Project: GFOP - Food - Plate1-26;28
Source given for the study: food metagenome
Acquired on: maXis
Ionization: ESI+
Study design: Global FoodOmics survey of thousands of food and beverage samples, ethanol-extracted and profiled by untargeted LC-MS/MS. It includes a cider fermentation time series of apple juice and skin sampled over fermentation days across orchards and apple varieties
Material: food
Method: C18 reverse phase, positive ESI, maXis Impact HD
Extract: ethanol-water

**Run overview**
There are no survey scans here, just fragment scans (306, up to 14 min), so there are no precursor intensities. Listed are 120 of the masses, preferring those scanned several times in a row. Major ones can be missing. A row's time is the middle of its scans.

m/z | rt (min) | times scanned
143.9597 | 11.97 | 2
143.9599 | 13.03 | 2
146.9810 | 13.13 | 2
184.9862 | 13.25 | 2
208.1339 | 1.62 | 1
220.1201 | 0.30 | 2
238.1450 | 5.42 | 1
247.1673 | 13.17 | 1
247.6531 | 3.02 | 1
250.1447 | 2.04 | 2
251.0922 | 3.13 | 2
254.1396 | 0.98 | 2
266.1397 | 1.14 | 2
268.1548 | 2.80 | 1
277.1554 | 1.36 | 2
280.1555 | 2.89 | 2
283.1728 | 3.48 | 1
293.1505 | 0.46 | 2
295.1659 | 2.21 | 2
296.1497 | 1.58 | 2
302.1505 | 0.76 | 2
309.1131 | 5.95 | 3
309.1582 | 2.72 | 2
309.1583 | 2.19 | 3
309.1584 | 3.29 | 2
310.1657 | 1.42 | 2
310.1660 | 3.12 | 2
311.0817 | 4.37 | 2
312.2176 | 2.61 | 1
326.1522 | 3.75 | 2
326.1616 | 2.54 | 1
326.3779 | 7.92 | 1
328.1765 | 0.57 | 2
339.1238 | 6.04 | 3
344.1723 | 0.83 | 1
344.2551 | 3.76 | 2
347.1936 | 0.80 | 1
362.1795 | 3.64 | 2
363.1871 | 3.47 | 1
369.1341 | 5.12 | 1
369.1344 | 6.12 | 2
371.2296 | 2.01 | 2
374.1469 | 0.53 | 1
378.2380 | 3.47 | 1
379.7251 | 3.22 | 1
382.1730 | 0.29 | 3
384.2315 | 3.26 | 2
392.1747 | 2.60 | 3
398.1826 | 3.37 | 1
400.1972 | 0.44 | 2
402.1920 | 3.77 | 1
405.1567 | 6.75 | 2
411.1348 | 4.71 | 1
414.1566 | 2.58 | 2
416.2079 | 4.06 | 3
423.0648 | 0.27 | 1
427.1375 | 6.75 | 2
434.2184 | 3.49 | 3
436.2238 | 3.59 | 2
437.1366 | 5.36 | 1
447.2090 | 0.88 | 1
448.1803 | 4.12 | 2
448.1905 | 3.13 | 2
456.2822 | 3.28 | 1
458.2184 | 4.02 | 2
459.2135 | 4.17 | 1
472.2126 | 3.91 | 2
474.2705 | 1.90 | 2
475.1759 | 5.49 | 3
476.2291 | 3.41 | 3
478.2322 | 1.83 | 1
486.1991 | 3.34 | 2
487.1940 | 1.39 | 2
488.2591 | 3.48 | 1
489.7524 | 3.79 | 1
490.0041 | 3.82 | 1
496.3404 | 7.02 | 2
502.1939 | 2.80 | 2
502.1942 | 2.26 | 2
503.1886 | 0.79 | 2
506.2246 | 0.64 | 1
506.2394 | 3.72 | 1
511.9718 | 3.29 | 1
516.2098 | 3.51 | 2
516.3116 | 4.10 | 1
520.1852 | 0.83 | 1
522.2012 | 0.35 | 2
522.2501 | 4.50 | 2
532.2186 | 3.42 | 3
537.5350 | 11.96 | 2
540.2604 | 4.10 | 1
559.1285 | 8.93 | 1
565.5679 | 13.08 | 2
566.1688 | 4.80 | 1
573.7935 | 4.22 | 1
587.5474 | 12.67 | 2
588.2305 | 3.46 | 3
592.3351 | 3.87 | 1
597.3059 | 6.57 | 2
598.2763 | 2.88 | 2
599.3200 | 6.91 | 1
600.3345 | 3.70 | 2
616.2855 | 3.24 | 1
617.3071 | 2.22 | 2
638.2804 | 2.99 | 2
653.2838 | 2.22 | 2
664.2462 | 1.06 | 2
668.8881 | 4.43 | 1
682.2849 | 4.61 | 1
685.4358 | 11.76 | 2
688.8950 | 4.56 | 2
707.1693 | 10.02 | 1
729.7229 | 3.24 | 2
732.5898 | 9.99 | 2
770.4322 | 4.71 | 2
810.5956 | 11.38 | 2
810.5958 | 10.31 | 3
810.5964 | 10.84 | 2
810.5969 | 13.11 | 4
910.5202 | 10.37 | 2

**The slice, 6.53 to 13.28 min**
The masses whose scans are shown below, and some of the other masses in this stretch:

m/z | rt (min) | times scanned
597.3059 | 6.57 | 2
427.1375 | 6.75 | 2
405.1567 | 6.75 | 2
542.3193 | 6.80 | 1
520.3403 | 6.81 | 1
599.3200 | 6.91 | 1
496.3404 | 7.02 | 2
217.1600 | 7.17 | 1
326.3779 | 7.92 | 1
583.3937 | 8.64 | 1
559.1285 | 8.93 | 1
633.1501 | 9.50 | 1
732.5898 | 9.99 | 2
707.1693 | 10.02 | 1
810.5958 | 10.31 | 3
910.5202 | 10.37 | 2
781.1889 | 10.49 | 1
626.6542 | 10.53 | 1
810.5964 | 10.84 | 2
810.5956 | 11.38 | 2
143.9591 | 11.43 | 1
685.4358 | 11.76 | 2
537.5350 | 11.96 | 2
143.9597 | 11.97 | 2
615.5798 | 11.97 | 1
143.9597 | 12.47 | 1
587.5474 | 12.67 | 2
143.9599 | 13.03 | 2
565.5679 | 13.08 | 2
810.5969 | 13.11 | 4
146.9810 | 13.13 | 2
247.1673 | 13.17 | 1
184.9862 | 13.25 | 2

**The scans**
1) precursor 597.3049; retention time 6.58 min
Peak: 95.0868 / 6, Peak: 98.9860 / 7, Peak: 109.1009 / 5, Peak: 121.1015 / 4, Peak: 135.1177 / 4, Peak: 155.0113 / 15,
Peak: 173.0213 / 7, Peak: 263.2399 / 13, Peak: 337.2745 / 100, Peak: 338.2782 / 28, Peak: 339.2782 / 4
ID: Tentatively the lipid LPI 18:2 (C27H49O12P, [M+H]+). Confidence 0.66.
Peaks: m/z 337.2745 C21H37O3+; m/z 263.2399 C18H31O+; m/z 173.0213 C3H10O6P+; m/z 155.0113 C3H8O5P+; m/z 109.1009 C8H13+; m/z 95.0868 C7H11+

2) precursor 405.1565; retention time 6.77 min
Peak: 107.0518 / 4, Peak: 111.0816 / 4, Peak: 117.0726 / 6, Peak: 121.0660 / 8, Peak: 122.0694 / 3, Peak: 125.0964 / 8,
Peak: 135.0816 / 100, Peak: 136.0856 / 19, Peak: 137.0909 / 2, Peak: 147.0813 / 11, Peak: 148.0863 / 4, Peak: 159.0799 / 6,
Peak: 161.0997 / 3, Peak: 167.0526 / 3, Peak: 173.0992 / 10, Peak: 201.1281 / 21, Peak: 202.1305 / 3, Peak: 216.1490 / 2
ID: By mass alone: 135.0816 C9H11O+, 121.0660 C8H9O+. No formula scored well. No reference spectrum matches.

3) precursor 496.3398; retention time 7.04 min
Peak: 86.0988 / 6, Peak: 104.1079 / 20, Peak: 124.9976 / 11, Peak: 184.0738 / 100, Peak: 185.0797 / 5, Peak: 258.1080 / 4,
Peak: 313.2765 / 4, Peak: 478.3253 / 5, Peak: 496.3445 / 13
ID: Lipid: LPC 16:0 (C24H50NO7P, [M+H]+).
Peaks: m/z 496.3445 precursor; m/z 184.0738 C5H15NO4P+; m/z 104.1079 C5H14NO+

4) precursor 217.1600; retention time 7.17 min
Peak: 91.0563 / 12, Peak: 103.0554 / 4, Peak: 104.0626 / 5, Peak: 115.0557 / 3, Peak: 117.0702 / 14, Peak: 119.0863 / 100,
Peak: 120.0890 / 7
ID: Tentatively ar-Turmerone, CC(C)=CC(=O)CC(C)c1ccc(C)cc1 or a related isomer (C15H20O, [M+H]+). Confidence 0.50.
Peaks: m/z 119.0863 C9H11+ (loss of C6H10O); m/z 117.0702 C9H9+; m/z 103.0554 C8H7+
Possible structures for C15H20O [M+H]+ (probability): ar-Turmerone, CC(C)=CC(=O)CC(C)c1ccc(C)cc1 (0.47); not listed (0.53)

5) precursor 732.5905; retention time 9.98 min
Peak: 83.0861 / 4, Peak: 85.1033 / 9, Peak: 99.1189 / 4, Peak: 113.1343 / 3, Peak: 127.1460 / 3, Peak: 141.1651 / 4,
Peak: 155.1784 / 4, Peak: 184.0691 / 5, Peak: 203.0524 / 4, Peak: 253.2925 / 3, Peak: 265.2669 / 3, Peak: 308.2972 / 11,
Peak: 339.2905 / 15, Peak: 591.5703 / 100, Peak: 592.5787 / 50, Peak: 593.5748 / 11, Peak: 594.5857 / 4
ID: The ion is C41H83NO7P+. A better scan would help confirm this.

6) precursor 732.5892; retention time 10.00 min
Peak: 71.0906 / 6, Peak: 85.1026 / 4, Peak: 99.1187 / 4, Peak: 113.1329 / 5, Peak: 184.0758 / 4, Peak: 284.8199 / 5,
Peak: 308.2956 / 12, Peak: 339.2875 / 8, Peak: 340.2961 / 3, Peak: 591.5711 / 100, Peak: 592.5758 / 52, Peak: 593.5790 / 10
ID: Ion C41H83NO7P+, likely [M+H]+ of C41H82NO7P; structure open. Confidence 0.96. Class: Glycerophospholipids.
Peaks: m/z 591.5711 C39H75O3+; m/z 308.2956 C20H38NO+; m/z 184.0758 C12H10NO+; m/z 113.1329 C8H17+; m/z 85.1026 C6H13+

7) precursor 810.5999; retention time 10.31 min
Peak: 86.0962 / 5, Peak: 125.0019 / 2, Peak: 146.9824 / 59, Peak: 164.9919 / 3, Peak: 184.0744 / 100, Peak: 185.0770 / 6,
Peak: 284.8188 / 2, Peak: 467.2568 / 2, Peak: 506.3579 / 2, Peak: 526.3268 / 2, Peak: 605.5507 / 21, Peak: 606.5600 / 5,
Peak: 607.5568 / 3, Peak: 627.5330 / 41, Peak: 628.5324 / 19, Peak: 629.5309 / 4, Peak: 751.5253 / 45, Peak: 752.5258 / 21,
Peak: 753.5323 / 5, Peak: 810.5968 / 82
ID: [M+Na]+ of C44H86NO8P. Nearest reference: PC 36:1; the fit is partial.
Peaks: m/z 810.5968 precursor; m/z 751.5253 C41H77NaO8P+ (loss of C3H9N); m/z 628.5324 C38H71NNaO4+; m/z 146.9824 C2H5NaO4P+

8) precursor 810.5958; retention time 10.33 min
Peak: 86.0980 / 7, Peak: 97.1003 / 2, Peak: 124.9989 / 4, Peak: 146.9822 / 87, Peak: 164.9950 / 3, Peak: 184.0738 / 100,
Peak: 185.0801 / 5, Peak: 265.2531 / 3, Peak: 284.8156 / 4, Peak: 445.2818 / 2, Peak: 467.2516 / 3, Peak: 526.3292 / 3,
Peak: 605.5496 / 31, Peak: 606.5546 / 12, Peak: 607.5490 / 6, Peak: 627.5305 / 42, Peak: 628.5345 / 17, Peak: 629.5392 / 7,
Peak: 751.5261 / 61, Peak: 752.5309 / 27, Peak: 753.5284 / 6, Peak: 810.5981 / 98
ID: The ion is C44H86NNaO8P+. A better scan would help confirm this. Confidence 0.92.
Peaks: m/z 810.5981 precursor; m/z 751.5261 C41H77NaO8P+ (loss of C3H9N); m/z 605.5496 C37H74NaO4+; m/z 146.9822 C2H5NaO4P+

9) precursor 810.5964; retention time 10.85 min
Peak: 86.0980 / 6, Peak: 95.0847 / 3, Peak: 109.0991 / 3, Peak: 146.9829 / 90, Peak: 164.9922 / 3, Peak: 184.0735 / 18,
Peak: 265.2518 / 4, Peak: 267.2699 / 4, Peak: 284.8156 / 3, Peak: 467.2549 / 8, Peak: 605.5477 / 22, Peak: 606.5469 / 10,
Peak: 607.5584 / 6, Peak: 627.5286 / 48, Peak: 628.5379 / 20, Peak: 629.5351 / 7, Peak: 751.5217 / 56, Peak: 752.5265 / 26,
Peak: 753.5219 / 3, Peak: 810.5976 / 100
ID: The ion is C44H86NNaO8P+. A better scan would help confirm this. Confidence 0.91.
Peaks: m/z 810.5976 precursor; m/z 467.2549 C23H41NaO6P+; m/z 267.2699 C18H35O+; m/z 265.2518 C16H34NaO+; m/z 146.9829 C2H5NaO4P+

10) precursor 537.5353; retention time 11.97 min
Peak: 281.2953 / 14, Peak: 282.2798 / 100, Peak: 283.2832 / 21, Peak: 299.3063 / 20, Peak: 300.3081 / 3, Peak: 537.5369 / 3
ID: Tentatively N-[2-(hexadecanoylamino)ethyl]hexadecanamide, CCCCCCCCCCCCCCCC(=O)NCCNC(=O)CCCCCCCCCCCCCCC or a related isomer (C34H68N2O2, [M+H]+). Confidence 0.68.
Peaks: m/z 537.5369 precursor; m/z 299.3063 C18H39N2O+; m/z 282.2798 C18H36NO+; m/z 281.2953 C18H37N2+

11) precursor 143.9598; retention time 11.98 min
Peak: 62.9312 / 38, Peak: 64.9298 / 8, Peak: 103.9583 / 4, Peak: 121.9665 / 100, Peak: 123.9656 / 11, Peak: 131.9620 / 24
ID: Reads as inorganic or metal-containing ion. Confidence 0.80.

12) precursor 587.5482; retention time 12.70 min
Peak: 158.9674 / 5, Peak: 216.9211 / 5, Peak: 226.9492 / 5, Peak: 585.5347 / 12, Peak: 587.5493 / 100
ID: Reads as inorganic or metal-containing ion. Confidence 0.65.

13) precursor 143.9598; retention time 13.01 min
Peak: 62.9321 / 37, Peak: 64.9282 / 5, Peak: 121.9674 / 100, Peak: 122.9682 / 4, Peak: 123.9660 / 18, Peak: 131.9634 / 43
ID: Reads as inorganic or metal-containing ion. Confidence 0.80.

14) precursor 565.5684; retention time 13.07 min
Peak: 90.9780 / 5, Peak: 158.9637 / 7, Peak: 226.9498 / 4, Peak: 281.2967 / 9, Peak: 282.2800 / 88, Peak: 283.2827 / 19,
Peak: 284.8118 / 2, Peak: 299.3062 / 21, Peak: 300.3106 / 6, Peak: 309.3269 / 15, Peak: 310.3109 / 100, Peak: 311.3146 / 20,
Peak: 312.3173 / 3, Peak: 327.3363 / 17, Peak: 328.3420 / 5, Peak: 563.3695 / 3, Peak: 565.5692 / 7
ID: Tentatively N-[2-(hexadecanoylamino)ethyl]octadecanamide, CCCCCCCCCCCCCCCCCC(=O)NCCNC(=O)CCCCCCCCCCCCCCC or a related isomer (C36H72N2O2, [M+H]+). Confidence 0.64.
Peaks: m/z 565.5692 precursor; m/z 310.3109 C20H40NO+; m/z 309.3269 C20H41N2+; m/z 299.3062 C18H39N2O+; m/z 282.2800 C18H36NO+; m/z 281.2967 C18H37N2+

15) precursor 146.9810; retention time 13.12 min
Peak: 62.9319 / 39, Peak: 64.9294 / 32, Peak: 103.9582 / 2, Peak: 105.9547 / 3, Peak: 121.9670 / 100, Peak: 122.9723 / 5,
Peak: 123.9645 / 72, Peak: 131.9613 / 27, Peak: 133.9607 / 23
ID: Reads as inorganic or metal-containing ion. Confidence 0.80.

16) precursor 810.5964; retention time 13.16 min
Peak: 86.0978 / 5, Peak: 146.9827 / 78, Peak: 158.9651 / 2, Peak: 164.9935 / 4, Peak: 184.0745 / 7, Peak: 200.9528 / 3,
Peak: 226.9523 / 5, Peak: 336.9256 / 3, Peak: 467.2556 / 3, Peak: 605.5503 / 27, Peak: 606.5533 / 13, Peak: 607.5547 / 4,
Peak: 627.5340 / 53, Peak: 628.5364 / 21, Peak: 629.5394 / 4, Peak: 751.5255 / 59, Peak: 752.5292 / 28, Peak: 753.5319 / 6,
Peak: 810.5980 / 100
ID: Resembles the [M+Na]+ spectrum of PC 34:1 (m/z 782.5670); the precursor differs by +C2H4. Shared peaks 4, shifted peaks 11. Likely C44H86NO8P, observed as [M+Na]+. Reads as C2H4 more (chain two carbons longer, or two methyls). Treat the relationship as a lead only.
Peaks: m/z 810.5980 precursor; m/z 751.5255 C41H77NaO8P+ (loss of C3H9N); m/z 467.2556 C23H41NaO6P+; m/z 146.9827 C2H5NaO4P+

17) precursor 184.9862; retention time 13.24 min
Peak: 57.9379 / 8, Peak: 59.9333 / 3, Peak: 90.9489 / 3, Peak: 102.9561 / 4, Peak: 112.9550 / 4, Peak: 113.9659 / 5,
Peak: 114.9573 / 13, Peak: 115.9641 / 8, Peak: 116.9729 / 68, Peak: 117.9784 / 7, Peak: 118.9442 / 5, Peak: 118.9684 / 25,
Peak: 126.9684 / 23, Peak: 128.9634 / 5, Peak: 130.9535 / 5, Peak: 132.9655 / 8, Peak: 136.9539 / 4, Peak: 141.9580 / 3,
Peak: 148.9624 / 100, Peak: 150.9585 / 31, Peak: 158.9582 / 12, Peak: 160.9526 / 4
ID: Reads as inorganic or metal-containing ion. Confidence 0.80.

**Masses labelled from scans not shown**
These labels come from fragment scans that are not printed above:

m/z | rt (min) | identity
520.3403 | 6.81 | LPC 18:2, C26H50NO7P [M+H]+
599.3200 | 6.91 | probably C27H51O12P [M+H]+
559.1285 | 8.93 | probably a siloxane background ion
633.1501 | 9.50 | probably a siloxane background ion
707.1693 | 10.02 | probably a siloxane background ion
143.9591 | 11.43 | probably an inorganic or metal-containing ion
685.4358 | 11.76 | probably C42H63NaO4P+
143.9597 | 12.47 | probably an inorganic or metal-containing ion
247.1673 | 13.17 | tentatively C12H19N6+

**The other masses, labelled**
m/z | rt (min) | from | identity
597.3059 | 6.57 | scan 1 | tentatively LPI 18:2, C27H49O12P [M+H]+
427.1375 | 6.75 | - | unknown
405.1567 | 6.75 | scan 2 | unknown
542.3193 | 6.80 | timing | probably [M+Na]+ of the molecule that gives 520.3403 (LPC 18:2)
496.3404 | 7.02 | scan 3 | LPC 16:0, C24H50NO7P [M+H]+
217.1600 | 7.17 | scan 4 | tentatively ar-Turmerone or an isomer, C15H20O [M+H]+
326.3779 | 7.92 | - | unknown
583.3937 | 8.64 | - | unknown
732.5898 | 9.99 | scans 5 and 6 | probably C41H82NO7P [M+H]+
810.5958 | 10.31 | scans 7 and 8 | tentatively PC 36:1 or an isomer, C44H86NO8P [M+Na]+
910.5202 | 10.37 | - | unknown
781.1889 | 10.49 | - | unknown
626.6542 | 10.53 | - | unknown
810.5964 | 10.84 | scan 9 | probably C44H86NNaO8P+
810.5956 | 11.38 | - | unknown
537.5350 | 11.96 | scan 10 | tentatively N-[2-(hexadecanoylamino)ethyl]hexadecanamide or an isomer, C34H68N2O2 [M+H]+, usually a lab contaminant
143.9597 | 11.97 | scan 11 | probably an inorganic or metal-containing ion
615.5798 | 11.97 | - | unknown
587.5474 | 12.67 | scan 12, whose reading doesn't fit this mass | unknown
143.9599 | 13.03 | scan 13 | probably an inorganic or metal-containing ion
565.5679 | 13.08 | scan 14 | tentatively N-[2-(hexadecanoylamino)ethyl]octadecanamide or an isomer, C36H72N2O2 [M+H]+, usually a lab contaminant
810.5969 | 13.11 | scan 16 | probably C44H86NO8P [M+Na]+
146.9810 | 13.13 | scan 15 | probably an inorganic or metal-containing ion
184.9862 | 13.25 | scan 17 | probably an inorganic or metal-containing ion

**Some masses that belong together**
- At 6.81 min, 2 masses probably come from one molecule, LPC 18:2 (C26H50NO7P): 520.3403 [M+H]+ and 542.3193 [M+Na]+.